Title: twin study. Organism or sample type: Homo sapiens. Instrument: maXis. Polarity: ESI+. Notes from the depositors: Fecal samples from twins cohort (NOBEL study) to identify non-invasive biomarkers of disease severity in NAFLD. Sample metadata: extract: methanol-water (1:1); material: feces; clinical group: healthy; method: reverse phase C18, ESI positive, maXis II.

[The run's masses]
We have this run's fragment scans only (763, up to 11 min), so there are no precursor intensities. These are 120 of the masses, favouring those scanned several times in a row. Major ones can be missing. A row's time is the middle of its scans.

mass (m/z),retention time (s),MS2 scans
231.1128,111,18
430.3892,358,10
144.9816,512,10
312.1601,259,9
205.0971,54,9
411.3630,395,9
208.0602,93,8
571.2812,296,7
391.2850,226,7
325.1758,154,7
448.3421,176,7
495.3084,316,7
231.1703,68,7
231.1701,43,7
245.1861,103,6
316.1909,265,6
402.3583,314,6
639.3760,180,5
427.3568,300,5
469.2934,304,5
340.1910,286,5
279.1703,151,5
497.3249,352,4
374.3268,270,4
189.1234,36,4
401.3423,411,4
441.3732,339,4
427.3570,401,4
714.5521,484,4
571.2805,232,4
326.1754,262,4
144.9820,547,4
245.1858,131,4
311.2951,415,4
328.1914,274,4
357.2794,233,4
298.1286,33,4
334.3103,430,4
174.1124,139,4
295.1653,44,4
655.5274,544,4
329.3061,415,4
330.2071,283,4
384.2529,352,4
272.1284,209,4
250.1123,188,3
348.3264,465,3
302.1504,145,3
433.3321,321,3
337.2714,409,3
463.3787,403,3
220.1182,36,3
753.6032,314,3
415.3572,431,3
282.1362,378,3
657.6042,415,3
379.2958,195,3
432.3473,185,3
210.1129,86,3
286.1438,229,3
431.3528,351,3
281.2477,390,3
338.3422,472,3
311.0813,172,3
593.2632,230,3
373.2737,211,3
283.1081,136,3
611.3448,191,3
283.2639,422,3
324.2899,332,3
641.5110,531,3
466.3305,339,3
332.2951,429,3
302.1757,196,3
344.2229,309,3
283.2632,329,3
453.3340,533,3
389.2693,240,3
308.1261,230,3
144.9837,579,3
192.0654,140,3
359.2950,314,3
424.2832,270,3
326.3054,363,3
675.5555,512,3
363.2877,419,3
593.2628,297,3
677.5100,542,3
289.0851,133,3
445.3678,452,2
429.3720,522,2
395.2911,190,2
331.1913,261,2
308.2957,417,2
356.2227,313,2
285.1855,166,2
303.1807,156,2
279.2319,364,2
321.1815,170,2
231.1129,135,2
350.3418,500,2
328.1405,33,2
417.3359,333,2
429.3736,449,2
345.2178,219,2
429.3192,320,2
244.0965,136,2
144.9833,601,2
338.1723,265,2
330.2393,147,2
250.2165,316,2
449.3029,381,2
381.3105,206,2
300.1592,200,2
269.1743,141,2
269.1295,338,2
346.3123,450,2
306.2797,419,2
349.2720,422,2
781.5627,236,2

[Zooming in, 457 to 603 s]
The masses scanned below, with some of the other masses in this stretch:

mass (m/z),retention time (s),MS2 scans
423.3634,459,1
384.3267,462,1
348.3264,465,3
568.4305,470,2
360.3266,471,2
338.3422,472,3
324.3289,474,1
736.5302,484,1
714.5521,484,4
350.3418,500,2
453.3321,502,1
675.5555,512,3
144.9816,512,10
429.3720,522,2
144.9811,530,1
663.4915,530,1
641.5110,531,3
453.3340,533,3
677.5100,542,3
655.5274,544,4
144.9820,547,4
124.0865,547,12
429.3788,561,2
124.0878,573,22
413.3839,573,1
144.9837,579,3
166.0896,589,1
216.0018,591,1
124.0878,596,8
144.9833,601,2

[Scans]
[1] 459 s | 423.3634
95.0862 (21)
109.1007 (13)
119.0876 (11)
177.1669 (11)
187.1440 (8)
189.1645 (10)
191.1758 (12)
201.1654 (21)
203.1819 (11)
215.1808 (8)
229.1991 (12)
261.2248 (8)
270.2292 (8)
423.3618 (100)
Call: Tentative composition C30H47O+.

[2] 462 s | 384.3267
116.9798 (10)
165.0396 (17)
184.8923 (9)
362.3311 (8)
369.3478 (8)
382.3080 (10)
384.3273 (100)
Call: Tentative composition C26H42NO+. Another ion of the same compound would help confirm this.

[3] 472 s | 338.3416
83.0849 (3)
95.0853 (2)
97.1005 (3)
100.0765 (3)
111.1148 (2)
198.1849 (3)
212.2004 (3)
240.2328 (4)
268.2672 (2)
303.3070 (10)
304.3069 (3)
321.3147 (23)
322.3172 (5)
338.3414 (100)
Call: A weak lead: FA 22:1 amide, C22H43NO, [M+H]+.
Annotated peaks: 338.3414: C22H44NO+ (precursor); 321.3147: C22H41O+ (NH3 lost); 240.2328: C15H30NO+ (C7H14 lost); 212.2004: C13H26NO+; 198.1849: C12H24NO+; 100.0765: C5H10NO+; 97.1005: C7H13+; 95.0853: C7H11+; 83.0849: C6H11+

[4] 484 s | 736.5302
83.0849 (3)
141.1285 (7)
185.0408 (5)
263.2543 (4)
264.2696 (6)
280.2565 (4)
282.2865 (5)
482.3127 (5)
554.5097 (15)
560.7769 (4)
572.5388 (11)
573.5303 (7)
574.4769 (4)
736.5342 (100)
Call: Precursor loses C6H10O5 to 574.4769. Fragments with one fitting formula: 83.0849 C6H11+.

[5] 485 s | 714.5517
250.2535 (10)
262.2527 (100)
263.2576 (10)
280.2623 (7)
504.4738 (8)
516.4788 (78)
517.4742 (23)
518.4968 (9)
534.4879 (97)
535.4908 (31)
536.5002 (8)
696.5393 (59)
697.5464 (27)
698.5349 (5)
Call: A weak lead: HexCer 34:2;O3, C40H75NO9, [M+H]+.
Annotated peaks: 697.5464: C40H75NO8+•; 696.5393: C40H74NO8+ (H2O lost); 536.5002: C34H66NO3+; 534.4879: C34H64NO3+; 517.4742: C38H61+; 516.4788: C34H62NO2+; 504.4738: C33H62NO2+; 280.2623: C18H34NO+; 262.2527: C18H32N+; 250.2535: C17H32N+

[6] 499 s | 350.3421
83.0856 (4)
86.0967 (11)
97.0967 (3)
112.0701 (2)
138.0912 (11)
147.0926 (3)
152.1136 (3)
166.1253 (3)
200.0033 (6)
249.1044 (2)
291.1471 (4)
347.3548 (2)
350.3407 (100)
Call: Tentative composition C23H44NO+.

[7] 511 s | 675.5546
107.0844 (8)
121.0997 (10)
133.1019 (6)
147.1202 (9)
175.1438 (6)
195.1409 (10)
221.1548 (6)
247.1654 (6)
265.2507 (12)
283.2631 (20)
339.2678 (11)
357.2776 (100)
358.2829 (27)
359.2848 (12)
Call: Tentative composition C42H75O6+. A better scan would help confirm this.
Annotated peaks: 357.2776: C24H37O2+; 339.2678: C24H35O+; 283.2631: C18H35O2+; 265.2507: C18H33O+; 107.0844: C8H11+

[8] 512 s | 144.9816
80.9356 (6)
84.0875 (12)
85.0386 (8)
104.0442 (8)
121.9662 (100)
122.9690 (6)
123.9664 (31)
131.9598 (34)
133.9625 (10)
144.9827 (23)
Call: Reads as inorganic or metal-containing ion.

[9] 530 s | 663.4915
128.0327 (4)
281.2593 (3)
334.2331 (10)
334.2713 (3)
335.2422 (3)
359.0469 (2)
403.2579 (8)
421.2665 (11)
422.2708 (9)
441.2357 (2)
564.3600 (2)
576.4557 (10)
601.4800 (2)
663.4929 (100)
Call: Ion C36H68N2NaO7+, likely [M+Na]+ of C36H68N2O7; structure open. Likely class: Carboxylic acids and derivatives.
Annotated peaks: 663.4929: C36H68N2NaO7+ (precursor); 576.4557: C33H63NNaO5+ (C3H5NO2 lost); 421.2665: C21H38N2NaO5+; 403.2579: C21H36N2NaO4+; 335.2422: C17H35O6+; 334.2713: C19H37NNaO2+; 334.2331: C18H33NNaO3+; 281.2593: C17H33N2O+

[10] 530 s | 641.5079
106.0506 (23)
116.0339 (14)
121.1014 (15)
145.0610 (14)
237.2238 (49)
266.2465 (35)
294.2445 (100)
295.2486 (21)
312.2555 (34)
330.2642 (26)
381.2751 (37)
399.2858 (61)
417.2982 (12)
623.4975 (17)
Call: Comes out with scan 9, and together they fit one molecule, C36H68N2O7, as [M+Na]+ there and [M+H]+ here. That would make the ion C36H69N2O7+.
Annotated peaks: 623.4975: C36H67N2O6+ (H2O lost); 399.2858: C21H39N2O5+; 381.2751: C21H37N2O4+; 330.2642: C18H36NO4+; 312.2555: C21H32N2+•; 266.2465: C17H32NO+; 145.0610: C5H9N2O3+; 121.1014: C9H13+; 116.0339: C4H6NO3+; 106.0506: C3H8NO3+

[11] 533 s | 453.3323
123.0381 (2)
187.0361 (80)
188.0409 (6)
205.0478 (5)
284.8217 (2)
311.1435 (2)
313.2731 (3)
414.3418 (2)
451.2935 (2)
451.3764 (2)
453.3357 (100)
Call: Tentative composition C28H46NaO3+. Another ion of the same compound would help confirm this.
Annotated peaks: 453.3357: C28H46NaO3+ (precursor); 187.0361: C9H8NaO3+

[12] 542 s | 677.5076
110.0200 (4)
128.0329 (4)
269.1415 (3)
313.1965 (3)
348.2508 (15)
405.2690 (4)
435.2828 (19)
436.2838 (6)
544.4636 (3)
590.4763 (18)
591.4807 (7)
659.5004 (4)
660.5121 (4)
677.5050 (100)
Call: Tentative composition C37H70N2NaO7+.
Possible structures for C37H70N2O7 [M+Na]+ (probability): 0.39 CC(C)CCCCCCCCCCCC(=O)OC(CCCCCCCCCCCC(C)C)CC(=O)NCC(=O)NC(CO)C(=O)O; 0.61 something else
Annotated peaks: 677.5050: C37H70N2NaO7+ (precursor); 435.2828: C22H40N2NaO5+; 269.1415: C17H19NO2+•

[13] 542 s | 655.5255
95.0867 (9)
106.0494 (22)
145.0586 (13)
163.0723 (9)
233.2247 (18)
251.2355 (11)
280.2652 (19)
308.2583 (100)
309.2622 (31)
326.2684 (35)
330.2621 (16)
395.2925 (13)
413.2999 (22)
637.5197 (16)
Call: Likely NAGlySer 15:0/17:0, CCCCCCCCCCCCCCC(=O)OC(CCCCCCCC)CCCCCCCC(=O)NCC(=O)NC(CO)C(=O)O or a close isomer (C37H70N2O7, [M+H]+). Likely class: Carboxylic acids and derivatives.
Possible structures for C37H70N2O7 [M+H]+ (probability): 0.29 NAGlySer 15:0/17:0, CCCCCCCCCCCCCCC(=O)OC(CCCCCCCC)CCCCCCCC(=O)NCC(=O)NC(CO)C(=O)O; 0.17 CC(C)CCCCCCCCCCCC(=O)OC(CCCCCCCCCCCC(C)C)CC(=O)NCC(=O)NC(CO)C(=O)O; 0.05 CCCCCCCCCCCCCCCC(=O)OC(CCCCCCCCCCCCCC)C(=O)NCC(=O)NC(CO)C(=O)O; 0.04 CCCCCCCCCCCCC(CCCCCCCC(=O)NCC(=O)NC(CO)C(=O)O)OC(=O)CCCCCCCCCC; 0.03 CCCCCCCCCCCCCC(CCCCCCCC(=O)NCC(=O)NC(CO)C(=O)O)OC(=O)CCCCCCCCC; 0.42 something else
Annotated peaks: 413.2999: C22H41N2O5+; 330.2621: C18H36NO4+; 326.2684: C19H36NO3+; 308.2583: C19H34NO2+; 251.2355: C17H31O+; 233.2247: C17H29+; 106.0494: C3H8NO3+

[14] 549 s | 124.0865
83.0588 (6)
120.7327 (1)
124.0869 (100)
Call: The ion is C6H10N3+. A better scan would help confirm this.

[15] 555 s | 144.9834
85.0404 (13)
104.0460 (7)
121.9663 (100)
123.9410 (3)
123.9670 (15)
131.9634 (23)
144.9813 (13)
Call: Tentative composition C5H2N2NaS+. A better scan would help confirm this. Some main peaks are unassigned, so the spectrum may be mixed.

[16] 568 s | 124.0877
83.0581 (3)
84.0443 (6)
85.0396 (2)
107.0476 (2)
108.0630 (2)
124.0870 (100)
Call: Tentative composition C6H10N3+. A better scan would help confirm this.

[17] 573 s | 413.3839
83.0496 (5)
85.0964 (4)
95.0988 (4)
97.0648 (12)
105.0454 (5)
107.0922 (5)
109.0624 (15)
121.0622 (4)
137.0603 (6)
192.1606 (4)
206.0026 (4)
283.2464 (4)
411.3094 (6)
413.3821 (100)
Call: Fragments with one fitting formula: 137.0603 C8H9O2+, 97.0648 C6H9O+, 83.0496 C5H7O+. Candidate ion formulas, none certain: C23H49N4O2+ 0.23.

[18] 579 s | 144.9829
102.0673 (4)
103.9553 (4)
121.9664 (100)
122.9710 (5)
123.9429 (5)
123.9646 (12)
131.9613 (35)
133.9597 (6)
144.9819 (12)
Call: Tentative composition C5H2N2NaS+. A better scan would help confirm this. Some main peaks are unassigned, so the spectrum may be mixed.

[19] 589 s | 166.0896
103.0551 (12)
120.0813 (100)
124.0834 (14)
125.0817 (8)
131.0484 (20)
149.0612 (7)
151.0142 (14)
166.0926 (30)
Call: Unassigned.

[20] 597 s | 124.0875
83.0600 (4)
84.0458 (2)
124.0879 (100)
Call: Tentative composition C6H10N3+. A better scan would help confirm this.
Annotated peaks: 124.0879: C6H10N3+ (precursor); 83.0600: C4H7N2+ (C2H3N lost)

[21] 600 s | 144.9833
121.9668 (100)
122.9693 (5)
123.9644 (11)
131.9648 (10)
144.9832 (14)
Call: Tentative composition C5H2N2NaS+. The call may need more than this one scan. Some main peaks are unassigned, so the spectrum may be mixed.

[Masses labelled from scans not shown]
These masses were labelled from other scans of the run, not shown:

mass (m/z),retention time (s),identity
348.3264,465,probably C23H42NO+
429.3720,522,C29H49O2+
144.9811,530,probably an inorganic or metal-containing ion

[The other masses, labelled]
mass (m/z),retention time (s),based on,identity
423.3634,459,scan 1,tentatively C30H47O+
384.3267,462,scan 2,tentatively C26H42NO+
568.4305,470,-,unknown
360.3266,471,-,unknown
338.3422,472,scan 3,"tentatively FA 22:1 amide, C22H43NO [M+H]+, usually a lab contaminant"
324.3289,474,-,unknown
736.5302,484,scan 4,unknown
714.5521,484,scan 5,"tentatively HexCer 34:2;O3, C40H75NO9 [M+H]+"
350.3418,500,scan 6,tentatively C23H44NO+
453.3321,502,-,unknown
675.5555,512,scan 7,tentatively C42H75O6+
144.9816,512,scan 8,probably an inorganic or metal-containing ion
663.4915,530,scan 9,probably C36H68N2O7 [M+Na]+
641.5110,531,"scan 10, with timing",probably [M+H]+ of the molecule that gives 663.4915 (C36H68N2O7)
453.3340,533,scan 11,tentatively C28H46NaO3+
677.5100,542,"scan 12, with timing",probably [M+Na]+ of the molecule that gives 655.5274 (likely NAGlySer 15:0/17:0 or an isomer)
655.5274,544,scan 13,"likely NAGlySer 15:0/17:0 or an isomer, C37H70N2O7 [M+H]+"
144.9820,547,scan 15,tentatively C5H2N2NaS+ (the spectrum may be mixed)
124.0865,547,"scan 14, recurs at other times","probably C6H10N3+ (perhaps background, or a peak's tail)"
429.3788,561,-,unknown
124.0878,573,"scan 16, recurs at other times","tentatively C6H10N3+ (perhaps background, or a peak's tail)"
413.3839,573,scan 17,unknown
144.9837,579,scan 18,tentatively C5H2N2NaS+ (the spectrum may be mixed)
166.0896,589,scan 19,unknown
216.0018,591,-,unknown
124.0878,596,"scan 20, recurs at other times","tentatively C6H10N3+ (perhaps background, or a peak's tail)"
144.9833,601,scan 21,tentatively C5H2N2NaS+ (the spectrum may be mixed)

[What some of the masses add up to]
- At 530 s, 2 masses probably come from one molecule, C36H68N2O7: 663.4915 [M+Na]+ and 641.5110 [M+H]+.
- At 544 s, 2 masses probably come from one molecule, likely NAGlySer 15:0/17:0 or an isomer (C37H70N2O7): 655.5274 [M+H]+ and 677.5100 [M+Na]+.